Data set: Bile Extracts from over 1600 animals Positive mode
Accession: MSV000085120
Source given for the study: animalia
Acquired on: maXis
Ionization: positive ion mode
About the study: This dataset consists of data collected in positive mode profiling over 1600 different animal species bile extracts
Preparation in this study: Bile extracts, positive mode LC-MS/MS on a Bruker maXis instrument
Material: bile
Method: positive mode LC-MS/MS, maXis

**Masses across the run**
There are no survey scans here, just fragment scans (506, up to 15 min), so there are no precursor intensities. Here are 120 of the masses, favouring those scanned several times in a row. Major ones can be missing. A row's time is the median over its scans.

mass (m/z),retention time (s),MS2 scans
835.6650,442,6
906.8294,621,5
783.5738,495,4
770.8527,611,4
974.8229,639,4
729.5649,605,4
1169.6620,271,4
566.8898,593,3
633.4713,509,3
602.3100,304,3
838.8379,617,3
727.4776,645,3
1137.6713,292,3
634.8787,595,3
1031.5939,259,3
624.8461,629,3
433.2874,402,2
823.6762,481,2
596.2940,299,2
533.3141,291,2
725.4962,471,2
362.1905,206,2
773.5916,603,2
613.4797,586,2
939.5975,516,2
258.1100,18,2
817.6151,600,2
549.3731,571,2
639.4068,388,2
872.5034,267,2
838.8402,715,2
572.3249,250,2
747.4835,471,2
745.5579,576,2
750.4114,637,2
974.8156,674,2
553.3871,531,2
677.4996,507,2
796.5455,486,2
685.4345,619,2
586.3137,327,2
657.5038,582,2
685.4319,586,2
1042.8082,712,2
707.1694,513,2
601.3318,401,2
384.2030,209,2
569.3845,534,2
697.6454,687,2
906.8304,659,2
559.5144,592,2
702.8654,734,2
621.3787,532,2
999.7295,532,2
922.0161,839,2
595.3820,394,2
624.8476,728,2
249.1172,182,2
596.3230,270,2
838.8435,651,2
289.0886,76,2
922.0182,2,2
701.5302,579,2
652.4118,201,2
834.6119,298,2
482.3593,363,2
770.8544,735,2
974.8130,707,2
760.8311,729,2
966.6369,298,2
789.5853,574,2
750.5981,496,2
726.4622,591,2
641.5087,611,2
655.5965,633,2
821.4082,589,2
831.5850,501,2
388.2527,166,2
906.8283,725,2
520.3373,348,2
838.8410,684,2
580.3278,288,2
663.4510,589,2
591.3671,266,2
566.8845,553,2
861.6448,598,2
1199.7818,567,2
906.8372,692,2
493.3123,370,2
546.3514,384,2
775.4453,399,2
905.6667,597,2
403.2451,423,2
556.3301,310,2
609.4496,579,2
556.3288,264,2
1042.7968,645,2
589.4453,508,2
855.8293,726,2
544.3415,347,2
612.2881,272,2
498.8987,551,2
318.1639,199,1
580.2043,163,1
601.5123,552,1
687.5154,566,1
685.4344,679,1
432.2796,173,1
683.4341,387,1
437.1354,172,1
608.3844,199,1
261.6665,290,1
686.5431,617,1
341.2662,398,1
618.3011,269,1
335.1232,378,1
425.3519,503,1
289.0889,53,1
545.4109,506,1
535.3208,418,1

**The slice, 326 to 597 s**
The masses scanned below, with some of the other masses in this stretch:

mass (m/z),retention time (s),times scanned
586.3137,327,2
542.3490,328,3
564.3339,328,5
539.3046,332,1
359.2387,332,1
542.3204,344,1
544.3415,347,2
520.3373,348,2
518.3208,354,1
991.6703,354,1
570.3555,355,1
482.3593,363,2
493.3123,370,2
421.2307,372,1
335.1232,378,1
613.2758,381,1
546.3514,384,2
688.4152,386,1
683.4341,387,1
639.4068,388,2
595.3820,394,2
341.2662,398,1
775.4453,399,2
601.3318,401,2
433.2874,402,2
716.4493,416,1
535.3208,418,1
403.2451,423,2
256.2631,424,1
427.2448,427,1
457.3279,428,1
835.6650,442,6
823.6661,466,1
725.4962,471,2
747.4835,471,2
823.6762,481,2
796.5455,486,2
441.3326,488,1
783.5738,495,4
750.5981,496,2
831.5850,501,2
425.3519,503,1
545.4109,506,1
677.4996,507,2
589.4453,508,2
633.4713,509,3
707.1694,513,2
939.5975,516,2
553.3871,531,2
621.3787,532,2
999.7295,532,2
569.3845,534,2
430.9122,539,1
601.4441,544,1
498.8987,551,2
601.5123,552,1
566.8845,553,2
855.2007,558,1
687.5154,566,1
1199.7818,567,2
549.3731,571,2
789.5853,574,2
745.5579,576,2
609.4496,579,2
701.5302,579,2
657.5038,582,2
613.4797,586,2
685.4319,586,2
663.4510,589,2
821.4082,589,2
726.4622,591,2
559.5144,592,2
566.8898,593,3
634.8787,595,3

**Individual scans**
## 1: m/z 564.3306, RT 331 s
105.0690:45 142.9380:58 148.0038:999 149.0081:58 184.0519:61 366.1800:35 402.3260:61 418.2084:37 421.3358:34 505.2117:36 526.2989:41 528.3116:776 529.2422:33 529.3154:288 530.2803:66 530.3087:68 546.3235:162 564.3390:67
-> Level 3: related to the [M+Na]+ ion of Taurodeoxycholic acid, CC(CCC(=O)NCCS(=O)(=O)O)C1CCC2C3CCC4CC(O)CCC4(C)C3CC(O)C12C, with +C3H6 (+42.0470 Da). That gives C29H51NO6S ([M+Na]+). The link is tentative.

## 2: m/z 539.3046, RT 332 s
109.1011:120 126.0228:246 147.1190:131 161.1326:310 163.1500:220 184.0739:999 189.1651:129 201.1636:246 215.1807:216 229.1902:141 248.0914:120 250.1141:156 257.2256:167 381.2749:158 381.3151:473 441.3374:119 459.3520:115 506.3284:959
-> Fragments with one fitting formula: 161.1326 C12H17+, 109.1011 C8H13+. Formula: undetermined. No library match.

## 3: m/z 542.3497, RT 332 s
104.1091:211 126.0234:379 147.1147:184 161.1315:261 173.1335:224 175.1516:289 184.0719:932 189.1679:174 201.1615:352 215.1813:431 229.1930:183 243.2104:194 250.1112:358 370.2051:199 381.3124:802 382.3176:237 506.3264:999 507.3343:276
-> Elutes with scan 1, and the two masses fit one molecule, C29H51NO6S, as [M+Na]+ there and [M+H]+ here. That would make the ion C29H52NO6S+.
Assigned peaks:
506.3264 C29H48NO4S+ (2 H2O lost)
381.3124 C27H41O+
370.2051 C19H32NO4S+
250.1112 C10H20NO4S+
243.2104 C18H27+
229.1930 C17H25+
215.1813 C13H27S+
189.1679 C11H25S+
175.1516 C10H23S+
173.1335 C13H17+
161.1315 C12H17+

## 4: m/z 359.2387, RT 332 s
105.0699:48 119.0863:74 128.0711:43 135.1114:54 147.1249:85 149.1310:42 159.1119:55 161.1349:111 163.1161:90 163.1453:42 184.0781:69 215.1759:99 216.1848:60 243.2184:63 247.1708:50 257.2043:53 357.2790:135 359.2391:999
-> Fragments with one fitting formula: 147.1249 C5H15N4O+, 135.1114 C5H15N2O2+, 128.0711 C6H10NO2+, 119.0863 C9H11+, 105.0699 C8H9+. Formula: undetermined. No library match.

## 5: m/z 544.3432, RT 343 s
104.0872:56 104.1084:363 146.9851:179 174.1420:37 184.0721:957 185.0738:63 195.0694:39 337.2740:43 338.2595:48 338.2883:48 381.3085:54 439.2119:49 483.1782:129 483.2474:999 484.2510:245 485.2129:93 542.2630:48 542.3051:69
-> Best ion formula, uncertain: C28H51NO7P+. This scan alone may not settle the call.

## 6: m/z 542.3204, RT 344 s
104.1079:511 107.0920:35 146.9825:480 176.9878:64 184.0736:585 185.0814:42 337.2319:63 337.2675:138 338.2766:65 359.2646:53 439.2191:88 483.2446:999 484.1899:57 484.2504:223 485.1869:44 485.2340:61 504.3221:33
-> Best ion formula, uncertain: C26H50NNaO7P+. Class: Glycerophospholipids.
Assigned peaks:
483.2446 C23H41NaO7P+ (C3H9N lost)
439.2191 C21H37NaO6P+
337.2319 C18H34NaO4+
185.0814 C9H13O4+
146.9825 C2H5NaO4P+
104.1079 C5H14NO+

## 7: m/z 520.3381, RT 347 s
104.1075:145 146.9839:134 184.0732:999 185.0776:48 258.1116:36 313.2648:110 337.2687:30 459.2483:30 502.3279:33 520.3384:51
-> Tentatively the lipid LPC 18:2 (C26H50NO7P, [M+H]+).
Assigned peaks:
520.3384 C26H51NO7P+ (precursor)
184.0732 C5H15NO4P+
146.9839 C4H4O4P+
104.1075 C5H14NO+

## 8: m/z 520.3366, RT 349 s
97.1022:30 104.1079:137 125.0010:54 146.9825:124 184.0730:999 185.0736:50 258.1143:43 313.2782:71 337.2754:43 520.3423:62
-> Tentatively the lipid LPC 18:2 (C26H50NO7P, [M+H]+).
Assigned peaks:
520.3423 C26H51NO7P+ (precursor)
184.0730 C5H15NO4P+
104.1079 C5H14NO+

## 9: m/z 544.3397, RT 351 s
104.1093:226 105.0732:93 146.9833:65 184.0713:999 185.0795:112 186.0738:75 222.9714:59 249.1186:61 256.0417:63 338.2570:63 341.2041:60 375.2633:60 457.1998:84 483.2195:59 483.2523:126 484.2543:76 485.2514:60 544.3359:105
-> The ion is C28H51NO7P+. Class: Glycerophospholipids.
Assigned peaks:
544.3359 C28H51NO7P+ (precursor)
375.2633 C20H40O4P+
185.0795 C9H13O4+
146.9833 C4H4O4P+

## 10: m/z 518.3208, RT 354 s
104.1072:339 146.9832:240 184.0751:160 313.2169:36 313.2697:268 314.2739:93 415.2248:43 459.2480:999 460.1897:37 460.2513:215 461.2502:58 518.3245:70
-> [M+Na]+ of LPC 16:0, C24H50NO7P.
Assigned peaks:
518.3245 C24H50NNaO7P+ (precursor)
459.2480 C21H41NaO7P+ (C3H9N lost)
184.0751 C12H10NO+
146.9832 C4H4O4P+
104.1072 C5H14NO+

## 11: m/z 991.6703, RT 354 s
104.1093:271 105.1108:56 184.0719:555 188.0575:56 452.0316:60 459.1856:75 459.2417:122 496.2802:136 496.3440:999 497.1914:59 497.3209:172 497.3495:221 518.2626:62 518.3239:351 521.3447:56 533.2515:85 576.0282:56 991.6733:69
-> Comes out with scan 10, and together they fit one molecule, C24H50NO7P, as [M+Na]+ there and [2M+H]+ here. The ion is then C48H101N2O14P2+.
Assigned peaks:
991.6733 C48H101N2O14P2+ (precursor)
184.0719 C5H15NO4P+

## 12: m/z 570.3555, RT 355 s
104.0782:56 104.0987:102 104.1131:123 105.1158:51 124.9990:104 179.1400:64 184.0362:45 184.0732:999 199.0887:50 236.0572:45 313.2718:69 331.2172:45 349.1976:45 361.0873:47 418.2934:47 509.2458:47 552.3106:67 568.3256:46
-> Best ion formula, uncertain: C30H53NO7P+. Class: Glycerophospholipids.
Assigned peaks:
418.2934 C25H40NO4+
313.2718 C19H37O3+
184.0732 C5H15NO4P+
184.0362 C4H11NO5P+
124.9990 C2H6O4P+

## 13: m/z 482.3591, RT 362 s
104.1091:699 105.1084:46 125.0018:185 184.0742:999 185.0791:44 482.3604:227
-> The ion is C24H53NO6P+. Class: Glycerophospholipids. This scan alone may not settle the call.

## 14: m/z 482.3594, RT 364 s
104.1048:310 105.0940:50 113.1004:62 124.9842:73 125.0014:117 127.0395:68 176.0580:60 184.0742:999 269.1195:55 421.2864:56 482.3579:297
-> Likely the lipid LPC O-16:0 (C24H52NO6P, [M+H]+).
Assigned peaks:
482.3579 C24H53NO6P+ (precursor)
127.0395 C6H7O3+

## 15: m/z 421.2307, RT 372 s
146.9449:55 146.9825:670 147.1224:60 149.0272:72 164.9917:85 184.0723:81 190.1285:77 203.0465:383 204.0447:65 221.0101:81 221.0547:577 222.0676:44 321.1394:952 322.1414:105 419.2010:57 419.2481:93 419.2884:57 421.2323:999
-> Ion C18H39NaO7P+, likely [M+Na]+ of C18H39O7P; structure open. Class: Organic phosphoric acids and derivatives.
Ranked candidates for C18H39O7P [M+Na]+:
Tri(butoxyethyl)phosphate, CCCCOCCOP(=O)(OCCOCCCC)OCCOCCCC, p=0.16
not listed, p=0.84
Assigned peaks:
421.2323 C18H39NaO7P+ (precursor)
221.0547 C6H15NaO5P+
164.9917 C2H7NaO5P+
146.9825 C2H5NaO4P+

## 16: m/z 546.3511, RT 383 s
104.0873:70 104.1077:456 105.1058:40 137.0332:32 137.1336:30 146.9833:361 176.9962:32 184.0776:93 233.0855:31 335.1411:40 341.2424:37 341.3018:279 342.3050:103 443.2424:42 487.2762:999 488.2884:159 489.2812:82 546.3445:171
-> Level 3: C26H54NO7P | [M+Na]+ | LPC 18:0 or isomer. (lysophosphatidylcholine).
Assigned peaks:
487.2762 C23H45NaO7P+ (C3H9N lost)
341.3018 C21H41O3+
146.9833 C4H4O4P+
104.1077 C5H14NO+

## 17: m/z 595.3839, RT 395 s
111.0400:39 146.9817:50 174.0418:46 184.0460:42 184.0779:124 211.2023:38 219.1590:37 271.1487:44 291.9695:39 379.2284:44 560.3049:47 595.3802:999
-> Best ion formula, uncertain: C31H56NaO9+. Another ion of the same compound would help confirm this.

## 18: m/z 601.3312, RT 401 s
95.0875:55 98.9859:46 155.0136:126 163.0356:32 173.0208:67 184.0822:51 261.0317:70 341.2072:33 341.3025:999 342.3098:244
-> Likely the lipid LPI 18:0 (C27H53O12P, [M+H]+).
Assigned peaks:
341.3025 C21H41O3+
173.0208 C3H10O6P+

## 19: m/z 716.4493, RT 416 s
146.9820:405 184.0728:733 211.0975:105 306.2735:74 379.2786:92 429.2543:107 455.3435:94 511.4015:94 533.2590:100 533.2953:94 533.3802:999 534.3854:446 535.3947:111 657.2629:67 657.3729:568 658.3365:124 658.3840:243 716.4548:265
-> Tentatively the lipid PC 27:1;O2 (C35H68NO10P, [M+Na]+).
Assigned peaks:
657.3729 C32H59NaO10P+ (C3H9N lost)
379.2786 C21H40NaO4+
211.0975 C11H15O4+
146.9820 C2H5NaO4P+

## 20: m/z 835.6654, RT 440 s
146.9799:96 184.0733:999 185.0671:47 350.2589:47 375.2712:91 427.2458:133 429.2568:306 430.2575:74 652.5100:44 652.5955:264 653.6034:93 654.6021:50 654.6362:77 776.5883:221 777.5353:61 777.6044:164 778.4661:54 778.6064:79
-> Ion C49H92N2O6P+, likely [M+H]+ of C49H91N2O6P; structure open. Class: Sphingolipids.
Assigned peaks:
776.5883 C46H83NO6P+ (C3H9N lost)
652.5100 C38H71NO5P+
185.0671 C4H14N2O4P+
184.0733 C5H15NO4P+

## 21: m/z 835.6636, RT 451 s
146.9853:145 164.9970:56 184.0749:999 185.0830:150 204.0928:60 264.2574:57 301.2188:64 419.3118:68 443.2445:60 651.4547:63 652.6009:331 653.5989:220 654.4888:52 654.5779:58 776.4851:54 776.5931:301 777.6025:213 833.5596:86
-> The ion is C47H93N2NaO6P+. Class: Sphingolipids.
Assigned peaks:
776.5931 C44H84NNaO6P+ (C3H9N lost)
654.5779 C41H77NNaO3+
654.4888 C37H69NO6P+
184.0749 C12H10NO+

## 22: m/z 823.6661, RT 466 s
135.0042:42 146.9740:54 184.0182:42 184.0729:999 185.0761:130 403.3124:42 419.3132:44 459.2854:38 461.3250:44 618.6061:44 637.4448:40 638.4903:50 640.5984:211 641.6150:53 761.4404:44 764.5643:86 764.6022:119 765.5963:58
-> Tentatively the lipid SM 43:4;O2 (C48H91N2O6P, [M+H]+).
Assigned peaks:
638.4903 C37H69NO5P+
184.0729 C5H15NO4P+

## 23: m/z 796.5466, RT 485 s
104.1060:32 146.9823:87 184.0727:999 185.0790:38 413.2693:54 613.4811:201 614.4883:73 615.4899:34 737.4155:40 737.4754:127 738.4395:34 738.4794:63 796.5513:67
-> Best ion formula, uncertain: C42H80NNaO9P+.
Assigned peaks:
796.5513 C42H80NNaO9P+ (precursor)
737.4754 C39H71NaO9P+ (C3H9N lost)
413.2693 C26H37O4+
146.9823 C2H5NaO4P+

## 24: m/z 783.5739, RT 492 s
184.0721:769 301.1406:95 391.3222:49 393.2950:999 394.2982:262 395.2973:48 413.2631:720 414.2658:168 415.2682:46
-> Best ion formula, uncertain: C44H81NO8P+. What was isolated is the M+1 isotope of that ion.

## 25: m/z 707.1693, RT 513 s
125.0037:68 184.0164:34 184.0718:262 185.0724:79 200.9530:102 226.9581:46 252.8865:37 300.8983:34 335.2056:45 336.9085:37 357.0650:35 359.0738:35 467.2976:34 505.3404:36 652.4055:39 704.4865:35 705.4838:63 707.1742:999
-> Likely siloxane background ion. This scan alone may not settle the call.

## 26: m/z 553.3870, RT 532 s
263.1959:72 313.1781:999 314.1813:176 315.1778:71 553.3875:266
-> Ion C30H58NaO5S+, likely [M+Na]+ of C30H58O5S; structure open.
Ranked candidates for C30H58O5S [M+Na]+:
Didodecyl 3,3'-sulphinylbispropionate, CCCCCCCCCCCCOC(=O)CC[S+]([O-])CCC(=O)OCCCCCCCCCCCC, p=0.37
not listed, p=0.63
Assigned peaks:
553.3875 C30H58NaO5S+ (precursor)
313.1781 C15H30NaO3S+
263.1959 C15H28NaO2+

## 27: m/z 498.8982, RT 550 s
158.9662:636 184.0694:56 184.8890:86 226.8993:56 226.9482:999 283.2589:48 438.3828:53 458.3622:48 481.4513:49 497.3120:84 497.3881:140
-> Likely salt cluster ion. This scan alone may not settle the call.

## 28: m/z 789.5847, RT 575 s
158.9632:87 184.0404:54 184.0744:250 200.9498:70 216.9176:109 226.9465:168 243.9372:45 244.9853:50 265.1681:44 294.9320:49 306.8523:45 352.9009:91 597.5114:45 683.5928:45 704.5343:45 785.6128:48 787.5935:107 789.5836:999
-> Best ion formula, uncertain: C46H82N2O6P+. This scan alone may not settle the call.

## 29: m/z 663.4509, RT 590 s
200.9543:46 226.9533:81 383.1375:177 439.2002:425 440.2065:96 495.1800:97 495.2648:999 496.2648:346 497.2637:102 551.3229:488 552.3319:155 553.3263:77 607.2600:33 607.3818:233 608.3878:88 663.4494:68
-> Likely Tris(2,4-di-tert-butylphenyl)phosphate, CC(C)(C)c1ccc(OP(=O)(Oc2ccc(C(C)(C)C)cc2C(C)(C)C)Oc2ccc(C(C)(C)C)cc2C(C)(C)C)c(C(C)(C)C)c1 (C42H63O4P, [M+H]+). Class: Organic phosphoric acids and derivatives.
Ranked candidates for C42H63O4P [M+H]+:
Tris(2,4-di-tert-butylphenyl)phosphate, CC(C)(C)c1ccc(OP(=O)(Oc2ccc(C(C)(C)C)cc2C(C)(C)C)Oc2ccc(C(C)(C)C)cc2C(C)(C)C)c(C(C)(C)C)c1, p=0.82
not listed, p=0.18
Assigned peaks:
663.4494 C42H64O4P+ (precursor)
495.2648 C30H40O4P+
439.2002 C26H32O4P+
383.1375 C22H24O4P+

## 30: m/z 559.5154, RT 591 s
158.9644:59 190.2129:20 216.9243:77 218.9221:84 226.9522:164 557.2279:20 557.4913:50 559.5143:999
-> Likely inorganic or metal-containing ion.

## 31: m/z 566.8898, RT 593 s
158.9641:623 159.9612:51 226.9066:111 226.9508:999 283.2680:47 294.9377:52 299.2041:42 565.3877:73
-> Likely salt cluster ion.

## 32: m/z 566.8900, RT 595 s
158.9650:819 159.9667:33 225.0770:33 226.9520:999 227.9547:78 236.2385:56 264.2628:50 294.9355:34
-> Likely salt cluster ion.

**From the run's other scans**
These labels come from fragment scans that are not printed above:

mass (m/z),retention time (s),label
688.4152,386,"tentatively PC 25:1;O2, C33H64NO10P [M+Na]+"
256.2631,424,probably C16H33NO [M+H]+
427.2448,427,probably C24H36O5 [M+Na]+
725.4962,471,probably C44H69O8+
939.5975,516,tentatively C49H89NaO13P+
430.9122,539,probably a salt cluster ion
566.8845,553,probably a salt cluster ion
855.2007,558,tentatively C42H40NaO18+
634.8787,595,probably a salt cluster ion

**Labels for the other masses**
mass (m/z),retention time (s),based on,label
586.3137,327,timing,probably [M+2Na-H]+ of the molecule that gives 542.3490 (C29H51NO6S)
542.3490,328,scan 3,probably C29H51NO6S [M+H]+
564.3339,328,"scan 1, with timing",probably [M+Na]+ of the molecule that gives 542.3490 (C29H51NO6S)
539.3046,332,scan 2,not assigned
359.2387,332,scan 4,not assigned
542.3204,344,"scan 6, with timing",probably [M+Na]+ of the molecule that gives 520.3373 (tentatively LPC 18:2)
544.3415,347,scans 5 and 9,tentatively C28H51NO7P+
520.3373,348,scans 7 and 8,"tentatively LPC 18:2, C26H50NO7P [M+H]+"
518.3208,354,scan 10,"LPC 16:0, C24H50NO7P [M+Na]+"
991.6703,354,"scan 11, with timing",probably [2M+H]+ of the molecule that gives 518.3208 (LPC 16:0)
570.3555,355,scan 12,tentatively C30H53NO7P+
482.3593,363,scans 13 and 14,"likely LPC O-16:0, C24H52NO6P [M+H]+"
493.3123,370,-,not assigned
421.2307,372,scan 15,probably C18H39O7P [M+Na]+
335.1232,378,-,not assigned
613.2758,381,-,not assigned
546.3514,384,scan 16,"tentatively LPC 18:0 or an isomer, C26H54NO7P [M+Na]+"
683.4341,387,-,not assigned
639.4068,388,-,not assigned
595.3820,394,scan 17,tentatively C31H56NaO9+
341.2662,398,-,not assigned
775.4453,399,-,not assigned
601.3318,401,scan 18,"likely LPI 18:0, C27H53O12P [M+H]+"
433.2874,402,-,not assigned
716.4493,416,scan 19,"tentatively PC 27:1;O2, C35H68NO10P [M+Na]+"
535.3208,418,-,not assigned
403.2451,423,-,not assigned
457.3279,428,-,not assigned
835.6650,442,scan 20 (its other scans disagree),probably C49H91N2O6P [M+H]+
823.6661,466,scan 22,"tentatively SM 43:4;O2, C48H91N2O6P [M+H]+"
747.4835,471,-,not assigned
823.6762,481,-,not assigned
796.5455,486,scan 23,tentatively C42H80NNaO9P+
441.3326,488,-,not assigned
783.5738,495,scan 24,perhaps an isotope peak of C44H81NO8P+
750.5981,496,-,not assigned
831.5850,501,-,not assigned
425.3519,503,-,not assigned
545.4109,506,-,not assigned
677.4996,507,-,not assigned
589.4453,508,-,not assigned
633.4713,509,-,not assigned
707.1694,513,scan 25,probably a siloxane background ion
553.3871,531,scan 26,probably C30H58O5S [M+Na]+
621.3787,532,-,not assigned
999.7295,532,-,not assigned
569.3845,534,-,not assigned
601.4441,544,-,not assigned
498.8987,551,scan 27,probably a salt cluster ion
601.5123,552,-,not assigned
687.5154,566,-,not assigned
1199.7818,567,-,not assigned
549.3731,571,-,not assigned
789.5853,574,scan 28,tentatively C46H82N2O6P+
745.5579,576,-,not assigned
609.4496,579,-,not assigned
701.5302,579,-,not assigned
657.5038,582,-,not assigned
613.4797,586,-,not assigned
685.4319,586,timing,"probably [M+Na]+ of the molecule that gives 663.4510 (likely Tris(2,4-di-tert-butylphenyl)phosphate), usually a lab contaminant"
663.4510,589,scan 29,"likely Tris(2,4-di-tert-butylphenyl)phosphate, C42H63O4P [M+H]+, usually a lab contaminant"
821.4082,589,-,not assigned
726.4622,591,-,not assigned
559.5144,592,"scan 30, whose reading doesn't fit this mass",not assigned
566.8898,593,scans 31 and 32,probably a salt cluster ion

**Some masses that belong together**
- At 328 s, 3 masses probably come from one molecule, C29H51NO6S: 542.3490 [M+H]+, 564.3339 [M+Na]+ and 586.3137 [M+2Na-H]+.
- At 348 s, 2 masses probably come from one molecule, tentatively LPC 18:2 (C26H50NO7P): 520.3373 [M+H]+ and 542.3204 [M+Na]+.
- At 354 s, 2 masses probably come from one molecule, LPC 16:0 (C24H50NO7P): 518.3208 [M+Na]+ and 991.6703 [2M+H]+.
- At 589 s, 2 masses probably come from one molecule, likely Tris(2,4-di-tert-butylphenyl)phosphate (C42H63O4P), usually a lab contaminant: 663.4510 [M+H]+ and 685.4319 [M+Na]+.